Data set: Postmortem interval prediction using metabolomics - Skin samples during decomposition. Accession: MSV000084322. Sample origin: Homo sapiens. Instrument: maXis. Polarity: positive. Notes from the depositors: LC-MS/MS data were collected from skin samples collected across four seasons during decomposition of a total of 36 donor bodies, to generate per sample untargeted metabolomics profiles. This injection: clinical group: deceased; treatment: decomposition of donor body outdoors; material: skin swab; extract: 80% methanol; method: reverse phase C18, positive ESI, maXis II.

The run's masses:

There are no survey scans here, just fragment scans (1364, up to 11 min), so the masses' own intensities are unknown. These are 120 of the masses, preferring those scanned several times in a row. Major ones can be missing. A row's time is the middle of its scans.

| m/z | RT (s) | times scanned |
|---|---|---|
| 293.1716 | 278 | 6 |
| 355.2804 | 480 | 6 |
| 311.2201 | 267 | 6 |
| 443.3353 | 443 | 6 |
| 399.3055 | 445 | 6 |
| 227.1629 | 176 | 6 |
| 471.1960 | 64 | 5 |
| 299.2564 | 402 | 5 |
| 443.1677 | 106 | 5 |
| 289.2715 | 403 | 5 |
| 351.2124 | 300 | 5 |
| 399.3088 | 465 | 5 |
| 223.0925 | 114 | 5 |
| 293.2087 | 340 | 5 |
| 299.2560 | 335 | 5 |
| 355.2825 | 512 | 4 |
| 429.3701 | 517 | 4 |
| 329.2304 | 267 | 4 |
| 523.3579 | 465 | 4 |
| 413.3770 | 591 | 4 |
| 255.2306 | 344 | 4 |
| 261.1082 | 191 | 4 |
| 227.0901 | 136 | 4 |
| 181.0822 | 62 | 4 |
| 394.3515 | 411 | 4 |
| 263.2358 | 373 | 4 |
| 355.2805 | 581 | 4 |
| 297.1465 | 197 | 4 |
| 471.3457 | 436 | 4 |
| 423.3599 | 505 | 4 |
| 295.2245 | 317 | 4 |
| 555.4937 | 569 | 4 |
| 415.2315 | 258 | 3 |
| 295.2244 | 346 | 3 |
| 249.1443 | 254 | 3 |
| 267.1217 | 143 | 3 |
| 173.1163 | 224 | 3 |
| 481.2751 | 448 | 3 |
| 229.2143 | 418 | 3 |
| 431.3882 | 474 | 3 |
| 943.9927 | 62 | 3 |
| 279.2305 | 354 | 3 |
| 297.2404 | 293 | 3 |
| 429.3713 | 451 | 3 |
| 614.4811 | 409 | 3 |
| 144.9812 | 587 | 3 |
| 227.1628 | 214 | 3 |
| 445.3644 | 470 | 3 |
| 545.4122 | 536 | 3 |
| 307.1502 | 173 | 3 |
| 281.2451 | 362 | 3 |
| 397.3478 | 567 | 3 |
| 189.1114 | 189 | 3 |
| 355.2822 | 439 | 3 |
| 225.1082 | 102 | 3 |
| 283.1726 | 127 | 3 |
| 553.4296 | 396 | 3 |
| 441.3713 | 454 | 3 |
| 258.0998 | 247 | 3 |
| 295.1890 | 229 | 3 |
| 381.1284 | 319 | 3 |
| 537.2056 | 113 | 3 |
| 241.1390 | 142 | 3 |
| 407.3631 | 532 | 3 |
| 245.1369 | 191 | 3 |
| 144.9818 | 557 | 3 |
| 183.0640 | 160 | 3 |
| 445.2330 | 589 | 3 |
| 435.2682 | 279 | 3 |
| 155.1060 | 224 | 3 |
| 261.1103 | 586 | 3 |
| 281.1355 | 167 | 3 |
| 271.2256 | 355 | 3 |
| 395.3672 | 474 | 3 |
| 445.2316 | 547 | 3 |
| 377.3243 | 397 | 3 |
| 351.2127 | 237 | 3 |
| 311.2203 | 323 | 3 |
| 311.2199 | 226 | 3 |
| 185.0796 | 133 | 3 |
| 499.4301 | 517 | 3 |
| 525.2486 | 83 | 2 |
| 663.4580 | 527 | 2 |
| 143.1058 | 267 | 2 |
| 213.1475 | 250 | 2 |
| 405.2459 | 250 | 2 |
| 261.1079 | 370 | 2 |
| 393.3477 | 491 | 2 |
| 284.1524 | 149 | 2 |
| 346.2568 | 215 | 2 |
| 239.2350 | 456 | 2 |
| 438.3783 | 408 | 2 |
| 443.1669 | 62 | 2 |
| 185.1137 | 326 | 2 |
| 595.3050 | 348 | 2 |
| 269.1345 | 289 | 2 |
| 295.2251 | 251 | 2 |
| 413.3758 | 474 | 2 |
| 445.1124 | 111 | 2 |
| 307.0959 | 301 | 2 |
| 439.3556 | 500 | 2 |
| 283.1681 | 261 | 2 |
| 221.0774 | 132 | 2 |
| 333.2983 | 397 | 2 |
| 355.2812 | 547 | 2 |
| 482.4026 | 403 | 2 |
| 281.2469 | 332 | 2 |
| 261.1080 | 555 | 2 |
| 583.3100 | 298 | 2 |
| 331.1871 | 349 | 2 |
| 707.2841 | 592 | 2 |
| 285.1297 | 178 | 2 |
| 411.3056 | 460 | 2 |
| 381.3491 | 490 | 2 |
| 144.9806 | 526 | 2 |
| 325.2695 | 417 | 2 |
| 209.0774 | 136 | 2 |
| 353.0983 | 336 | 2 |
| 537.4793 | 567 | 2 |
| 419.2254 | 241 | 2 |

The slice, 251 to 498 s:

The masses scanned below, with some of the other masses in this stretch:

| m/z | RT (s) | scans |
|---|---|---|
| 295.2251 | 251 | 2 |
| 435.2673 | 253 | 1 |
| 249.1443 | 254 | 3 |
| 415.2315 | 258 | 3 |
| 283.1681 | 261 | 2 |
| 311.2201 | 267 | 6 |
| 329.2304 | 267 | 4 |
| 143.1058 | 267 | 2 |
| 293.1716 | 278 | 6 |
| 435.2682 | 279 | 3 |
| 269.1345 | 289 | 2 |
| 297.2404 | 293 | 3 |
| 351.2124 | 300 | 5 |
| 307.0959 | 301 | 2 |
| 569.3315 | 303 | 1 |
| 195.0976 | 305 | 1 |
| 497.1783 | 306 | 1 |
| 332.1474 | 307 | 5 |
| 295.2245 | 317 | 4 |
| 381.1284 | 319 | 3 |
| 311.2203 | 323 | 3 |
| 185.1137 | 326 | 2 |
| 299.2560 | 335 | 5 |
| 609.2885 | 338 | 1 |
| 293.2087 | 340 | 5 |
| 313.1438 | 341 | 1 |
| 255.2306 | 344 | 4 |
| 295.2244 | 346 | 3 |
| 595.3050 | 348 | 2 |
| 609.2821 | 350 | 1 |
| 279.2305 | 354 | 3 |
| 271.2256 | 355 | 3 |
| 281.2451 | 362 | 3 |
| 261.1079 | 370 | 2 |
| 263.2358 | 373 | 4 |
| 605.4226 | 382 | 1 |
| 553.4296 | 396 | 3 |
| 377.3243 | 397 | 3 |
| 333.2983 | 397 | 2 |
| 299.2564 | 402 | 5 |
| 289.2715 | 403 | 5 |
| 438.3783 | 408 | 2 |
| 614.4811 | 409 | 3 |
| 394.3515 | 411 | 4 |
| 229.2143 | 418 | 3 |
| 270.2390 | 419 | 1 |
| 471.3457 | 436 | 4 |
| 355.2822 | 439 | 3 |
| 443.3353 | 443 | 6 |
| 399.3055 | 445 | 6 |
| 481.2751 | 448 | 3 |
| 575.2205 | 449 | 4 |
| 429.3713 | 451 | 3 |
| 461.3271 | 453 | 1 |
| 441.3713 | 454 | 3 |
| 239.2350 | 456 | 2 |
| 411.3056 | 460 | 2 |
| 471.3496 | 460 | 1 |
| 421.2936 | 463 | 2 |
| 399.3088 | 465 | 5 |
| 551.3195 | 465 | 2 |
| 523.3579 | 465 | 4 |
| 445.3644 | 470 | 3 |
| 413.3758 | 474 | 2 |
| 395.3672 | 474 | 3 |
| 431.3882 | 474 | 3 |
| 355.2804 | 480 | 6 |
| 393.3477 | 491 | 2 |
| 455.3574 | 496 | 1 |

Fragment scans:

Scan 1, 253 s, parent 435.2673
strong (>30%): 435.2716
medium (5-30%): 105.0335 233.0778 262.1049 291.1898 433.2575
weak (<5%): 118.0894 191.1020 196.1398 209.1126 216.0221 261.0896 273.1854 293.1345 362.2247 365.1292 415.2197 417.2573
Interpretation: Mass differences fit H2O to 417.2573. Formula: undetermined. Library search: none.

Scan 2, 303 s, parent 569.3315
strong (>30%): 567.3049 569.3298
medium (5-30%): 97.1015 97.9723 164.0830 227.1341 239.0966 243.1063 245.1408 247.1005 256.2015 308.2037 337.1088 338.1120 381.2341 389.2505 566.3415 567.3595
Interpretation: Low-mass fragments fit 97.1015 C7H13+. Formula: undetermined. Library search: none.

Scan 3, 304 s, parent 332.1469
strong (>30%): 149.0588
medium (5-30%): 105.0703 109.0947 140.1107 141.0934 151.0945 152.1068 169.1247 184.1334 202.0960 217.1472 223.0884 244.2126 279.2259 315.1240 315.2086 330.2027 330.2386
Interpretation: Best ion formula, uncertain: C18H22NO5+. This scan alone may not settle the call.
Peak assignments:
105.0703 = C8H9+
149.0588 = C9H9O2+
152.1068 = C9H14NO+
184.1334 = C10H18NO2+
315.1240 = C18H19O5+ loss of NH3

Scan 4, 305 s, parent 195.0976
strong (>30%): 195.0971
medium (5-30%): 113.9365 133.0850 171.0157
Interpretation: Best ion formula, uncertain: C9H16NaO3+. Another ion of the same compound would help confirm this.

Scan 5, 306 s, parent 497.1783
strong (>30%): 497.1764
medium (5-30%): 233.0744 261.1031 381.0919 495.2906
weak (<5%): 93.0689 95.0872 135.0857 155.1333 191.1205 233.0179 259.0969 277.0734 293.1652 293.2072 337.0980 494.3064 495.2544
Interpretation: Composition C25H30NaO9+; not identified further. This scan alone may not settle the call.

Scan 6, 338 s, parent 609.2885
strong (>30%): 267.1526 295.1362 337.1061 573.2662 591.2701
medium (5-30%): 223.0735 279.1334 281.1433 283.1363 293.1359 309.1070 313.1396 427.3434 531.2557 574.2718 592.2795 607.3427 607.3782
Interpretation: Mass differences fit 2 H2O to 573.2662. Formula: undetermined. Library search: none.

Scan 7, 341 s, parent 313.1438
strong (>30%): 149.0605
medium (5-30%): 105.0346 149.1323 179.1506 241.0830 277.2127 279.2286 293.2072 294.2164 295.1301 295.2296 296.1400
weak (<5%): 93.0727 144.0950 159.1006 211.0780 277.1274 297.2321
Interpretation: Best ion formula, uncertain: C19H21O4+.
Peak assignments:
105.0346 = C7H5O+
149.0605 = C9H9O2+
149.1323 = C11H17+
159.1006 = C8H15O3+
295.1301 = C19H19O3+ loss of H2O

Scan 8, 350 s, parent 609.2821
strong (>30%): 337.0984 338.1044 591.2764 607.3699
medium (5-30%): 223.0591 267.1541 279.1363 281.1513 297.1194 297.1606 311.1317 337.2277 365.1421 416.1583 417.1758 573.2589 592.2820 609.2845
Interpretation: Mass differences fit H2O to 591.2764, 2 H2O to 573.2589. Formula: undetermined. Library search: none.

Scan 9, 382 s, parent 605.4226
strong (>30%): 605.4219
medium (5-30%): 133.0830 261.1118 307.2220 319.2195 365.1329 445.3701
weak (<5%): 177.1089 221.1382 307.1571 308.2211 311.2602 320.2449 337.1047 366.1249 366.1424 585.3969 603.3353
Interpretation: Best ion formula, uncertain: C30H62NaO10+.

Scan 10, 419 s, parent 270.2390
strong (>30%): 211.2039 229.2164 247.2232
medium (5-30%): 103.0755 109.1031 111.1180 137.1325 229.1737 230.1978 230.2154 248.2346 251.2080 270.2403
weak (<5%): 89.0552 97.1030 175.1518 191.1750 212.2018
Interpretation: Best ion formula, uncertain: C16H32NO2+. This scan alone may not settle the call.
Peak assignments:
97.1030 = C7H13+
103.0755 = C5H11O2+
111.1180 = C8H15+
137.1325 = C10H17+
211.2039 = C14H27O+ loss of C2H5NO
212.2018 = C13H26NO+ loss of C3H6O
229.2164 = C14H29O2+ loss of C2H3N
270.2403 = C16H32NO2+ (precursor)

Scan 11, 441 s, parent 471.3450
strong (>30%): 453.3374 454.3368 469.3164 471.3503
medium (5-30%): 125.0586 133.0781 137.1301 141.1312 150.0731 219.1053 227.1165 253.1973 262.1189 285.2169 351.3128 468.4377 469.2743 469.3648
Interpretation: Best ion formula, uncertain: C30H47O4+. Much of the strong signal is not assigned to this ion.

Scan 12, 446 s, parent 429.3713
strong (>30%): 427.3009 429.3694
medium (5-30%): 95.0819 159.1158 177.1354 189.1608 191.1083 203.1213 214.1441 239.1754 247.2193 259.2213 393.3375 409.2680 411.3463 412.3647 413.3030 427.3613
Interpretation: Best ion formula, uncertain: C29H49O2+. This scan alone may not settle the call. Much of the strong signal is not assigned to this ion.

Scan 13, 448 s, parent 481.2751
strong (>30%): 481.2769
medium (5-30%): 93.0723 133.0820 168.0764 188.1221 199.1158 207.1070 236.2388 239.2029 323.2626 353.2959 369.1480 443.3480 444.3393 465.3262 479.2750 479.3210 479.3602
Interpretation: Best ion formula, uncertain: C24H42NaO8+. Another ion of the same compound would help confirm this.

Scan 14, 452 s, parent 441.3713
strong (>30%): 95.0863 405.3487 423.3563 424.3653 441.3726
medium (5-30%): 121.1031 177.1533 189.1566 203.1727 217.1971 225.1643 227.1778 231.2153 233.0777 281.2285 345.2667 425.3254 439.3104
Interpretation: Best ion formula, uncertain: C30H49O2+. Much of the strong signal is not assigned to this ion.

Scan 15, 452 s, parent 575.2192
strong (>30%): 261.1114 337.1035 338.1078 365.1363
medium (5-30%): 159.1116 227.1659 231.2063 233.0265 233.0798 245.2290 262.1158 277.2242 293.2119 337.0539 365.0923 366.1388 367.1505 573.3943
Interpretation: C31H36NaO9+; most likely C31H36O9 as [M+Na]+. No structure assigned. This scan alone may not settle the call.
Peak assignments:
227.1659 = C13H23O3+
233.0265 = C6H10NaO8+
245.2290 = C18H29+

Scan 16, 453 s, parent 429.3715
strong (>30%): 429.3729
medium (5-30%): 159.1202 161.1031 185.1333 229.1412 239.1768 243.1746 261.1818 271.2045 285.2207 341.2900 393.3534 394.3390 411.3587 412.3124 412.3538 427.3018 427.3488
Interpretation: Composition C29H49O2+; not identified further.

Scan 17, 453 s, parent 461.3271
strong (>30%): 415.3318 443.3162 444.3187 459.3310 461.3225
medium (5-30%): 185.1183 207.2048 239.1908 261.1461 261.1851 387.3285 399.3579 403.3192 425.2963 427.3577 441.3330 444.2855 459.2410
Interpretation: Best ion formula, uncertain: C28H45O5+. This scan alone may not settle the call. Much of the strong signal is not assigned to this ion.

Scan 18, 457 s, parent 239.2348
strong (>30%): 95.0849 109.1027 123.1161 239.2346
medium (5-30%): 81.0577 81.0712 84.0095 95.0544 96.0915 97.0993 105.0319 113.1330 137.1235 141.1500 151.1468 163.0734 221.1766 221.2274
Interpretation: C16H31O+; most likely C16H32O2 as [M+H-H2O]+. No structure assigned. Class: Fatty Acyls. This scan alone may not settle the call.
Peak assignments:
81.0712 = C6H9+
95.0849 = C7H11+
109.1027 = C8H13+
113.1330 = C8H17+
123.1161 = C9H15+
151.1468 = C11H19+ loss of C5H12O
221.2274 = C16H29+ loss of H2O
239.2346 = C16H31O+ (precursor)
Ranked candidates for C16H32O2 [M+H-H2O]+:
Palmitic acid, CCCCCCCCCCCCCCCC(=O)O, p=0.42
2,3-dimethyltetradecanoic acid, CCCCCCCCCCCC(C)C(C)C(=O)O, p=0.03
not listed, p=0.55

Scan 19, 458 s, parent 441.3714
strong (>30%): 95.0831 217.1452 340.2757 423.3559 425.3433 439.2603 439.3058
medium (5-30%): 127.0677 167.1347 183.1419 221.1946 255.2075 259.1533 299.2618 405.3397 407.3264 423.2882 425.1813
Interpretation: Composition C30H49O2+; not identified further. This scan alone may not settle the call. Much of the strong signal is not assigned to this ion.

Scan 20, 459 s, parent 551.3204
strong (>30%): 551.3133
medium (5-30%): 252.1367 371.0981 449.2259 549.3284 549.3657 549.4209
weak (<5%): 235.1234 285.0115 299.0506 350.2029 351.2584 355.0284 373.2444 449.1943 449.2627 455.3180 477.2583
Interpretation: Best ion formula, uncertain: C28H48NaO9+. Another ion of the same compound would help confirm this.

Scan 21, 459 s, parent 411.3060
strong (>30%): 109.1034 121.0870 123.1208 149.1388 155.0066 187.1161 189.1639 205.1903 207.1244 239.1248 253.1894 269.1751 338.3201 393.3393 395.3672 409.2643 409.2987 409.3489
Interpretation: Low-mass fragments fit 149.1388 C5H17N4O+. Formula: undetermined. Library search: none.

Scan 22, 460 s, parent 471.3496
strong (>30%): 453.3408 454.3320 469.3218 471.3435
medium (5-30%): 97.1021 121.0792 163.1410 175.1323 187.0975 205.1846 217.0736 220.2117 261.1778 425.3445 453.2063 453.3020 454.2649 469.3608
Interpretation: Best ion formula, uncertain: C30H47O4+. This scan alone may not settle the call.

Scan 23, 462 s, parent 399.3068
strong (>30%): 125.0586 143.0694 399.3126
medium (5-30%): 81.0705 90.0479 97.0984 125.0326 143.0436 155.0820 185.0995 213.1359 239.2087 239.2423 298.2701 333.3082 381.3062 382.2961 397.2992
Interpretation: Best ion formula, uncertain: C23H43O5+. This scan alone may not settle the call.

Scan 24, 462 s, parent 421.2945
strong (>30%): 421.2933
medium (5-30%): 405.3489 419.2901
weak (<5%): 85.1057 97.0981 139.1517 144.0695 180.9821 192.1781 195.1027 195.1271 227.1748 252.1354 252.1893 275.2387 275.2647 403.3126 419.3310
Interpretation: Best ion formula, uncertain: C23H42NaO5+. Another ion of the same compound would help confirm this.

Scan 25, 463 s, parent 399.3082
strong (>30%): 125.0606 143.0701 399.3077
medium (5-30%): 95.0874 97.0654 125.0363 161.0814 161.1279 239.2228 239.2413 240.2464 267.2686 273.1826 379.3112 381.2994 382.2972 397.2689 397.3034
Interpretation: Best ion formula, uncertain: C23H43O5+.
Peak assignments:
97.0654 = C6H9O+
125.0606 = C7H9O2+
143.0701 = C7H11O3+
161.0814 = C7H13O4+
267.2686 = C18H35O+
381.2994 = C23H41O4+ loss of H2O

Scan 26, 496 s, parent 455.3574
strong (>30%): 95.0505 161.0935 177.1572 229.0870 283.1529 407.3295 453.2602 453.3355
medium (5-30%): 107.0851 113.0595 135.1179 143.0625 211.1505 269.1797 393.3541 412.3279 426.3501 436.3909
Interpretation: Low-mass fragments fit 135.1179 C10H15+. Formula: undetermined. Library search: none.

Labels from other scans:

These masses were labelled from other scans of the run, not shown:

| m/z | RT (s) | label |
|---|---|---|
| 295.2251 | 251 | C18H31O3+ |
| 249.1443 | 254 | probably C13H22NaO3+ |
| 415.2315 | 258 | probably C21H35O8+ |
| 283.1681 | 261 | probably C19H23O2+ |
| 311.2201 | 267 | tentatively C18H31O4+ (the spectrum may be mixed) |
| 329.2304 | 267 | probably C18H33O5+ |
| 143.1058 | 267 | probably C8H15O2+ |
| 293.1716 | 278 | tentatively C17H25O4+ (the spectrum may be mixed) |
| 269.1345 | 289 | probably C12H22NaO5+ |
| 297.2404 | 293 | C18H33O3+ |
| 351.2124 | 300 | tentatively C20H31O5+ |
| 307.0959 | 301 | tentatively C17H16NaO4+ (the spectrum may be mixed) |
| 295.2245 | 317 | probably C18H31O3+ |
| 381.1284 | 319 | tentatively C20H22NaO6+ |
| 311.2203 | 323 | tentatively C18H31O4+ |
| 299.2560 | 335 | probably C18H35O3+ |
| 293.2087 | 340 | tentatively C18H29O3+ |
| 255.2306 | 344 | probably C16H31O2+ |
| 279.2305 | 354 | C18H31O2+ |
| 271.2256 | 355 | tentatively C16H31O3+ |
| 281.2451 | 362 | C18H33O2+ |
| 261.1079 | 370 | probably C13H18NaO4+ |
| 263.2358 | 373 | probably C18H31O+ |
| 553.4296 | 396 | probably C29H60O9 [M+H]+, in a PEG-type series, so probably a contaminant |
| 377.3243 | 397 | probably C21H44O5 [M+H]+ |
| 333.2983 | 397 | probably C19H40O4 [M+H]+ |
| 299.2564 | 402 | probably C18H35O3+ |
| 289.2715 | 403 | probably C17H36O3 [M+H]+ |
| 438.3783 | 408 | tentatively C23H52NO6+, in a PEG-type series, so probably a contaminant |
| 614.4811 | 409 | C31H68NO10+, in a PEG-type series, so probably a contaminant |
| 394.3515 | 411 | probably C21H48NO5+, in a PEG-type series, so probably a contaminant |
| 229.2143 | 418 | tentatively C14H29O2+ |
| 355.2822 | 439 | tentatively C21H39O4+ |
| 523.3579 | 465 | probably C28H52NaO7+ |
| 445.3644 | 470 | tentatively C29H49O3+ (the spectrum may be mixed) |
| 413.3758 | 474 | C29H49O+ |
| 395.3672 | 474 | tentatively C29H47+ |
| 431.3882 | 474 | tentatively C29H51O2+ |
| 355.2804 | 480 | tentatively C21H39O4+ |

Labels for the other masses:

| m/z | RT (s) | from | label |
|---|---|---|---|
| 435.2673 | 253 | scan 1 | no label |
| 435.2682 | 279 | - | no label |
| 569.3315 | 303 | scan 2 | no label |
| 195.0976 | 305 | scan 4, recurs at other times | tentatively C9H16NaO3+ (perhaps background, or a peak's tail) |
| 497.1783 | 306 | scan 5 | probably C25H30NaO9+ |
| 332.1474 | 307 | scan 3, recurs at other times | tentatively C18H22NO5+ (perhaps background, or a peak's tail) |
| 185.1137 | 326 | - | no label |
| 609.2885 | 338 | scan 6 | no label |
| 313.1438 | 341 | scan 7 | tentatively C19H21O4+ |
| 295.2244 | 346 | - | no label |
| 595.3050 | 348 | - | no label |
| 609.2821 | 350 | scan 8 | no label |
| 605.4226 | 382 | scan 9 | tentatively C30H62NaO10+ |
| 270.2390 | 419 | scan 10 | tentatively C16H32NO2+ |
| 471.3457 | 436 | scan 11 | tentatively C30H47O4+ (the spectrum may be mixed) |
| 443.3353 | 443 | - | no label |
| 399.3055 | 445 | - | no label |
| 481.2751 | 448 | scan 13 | tentatively C24H42NaO8+ |
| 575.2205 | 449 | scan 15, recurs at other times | probably C31H36O9 [M+Na]+ (perhaps background, or a peak's tail) |
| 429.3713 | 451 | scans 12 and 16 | tentatively C29H49O2+ (the spectrum may be mixed) |
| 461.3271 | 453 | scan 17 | tentatively C28H45O5+ (the spectrum may be mixed) |
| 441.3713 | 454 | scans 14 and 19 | tentatively C30H49O2+ (the spectrum may be mixed) |
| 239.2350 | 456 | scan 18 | probably C16H32O2 [M+H-H2O]+ |
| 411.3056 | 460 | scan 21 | no label |
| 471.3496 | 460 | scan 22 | tentatively C30H47O4+ |
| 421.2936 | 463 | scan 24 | tentatively C23H42NaO5+ |
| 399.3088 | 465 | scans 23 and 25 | tentatively C23H43O5+ |
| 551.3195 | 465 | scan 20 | tentatively C28H48NaO9+ |
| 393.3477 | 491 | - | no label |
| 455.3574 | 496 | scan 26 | no label |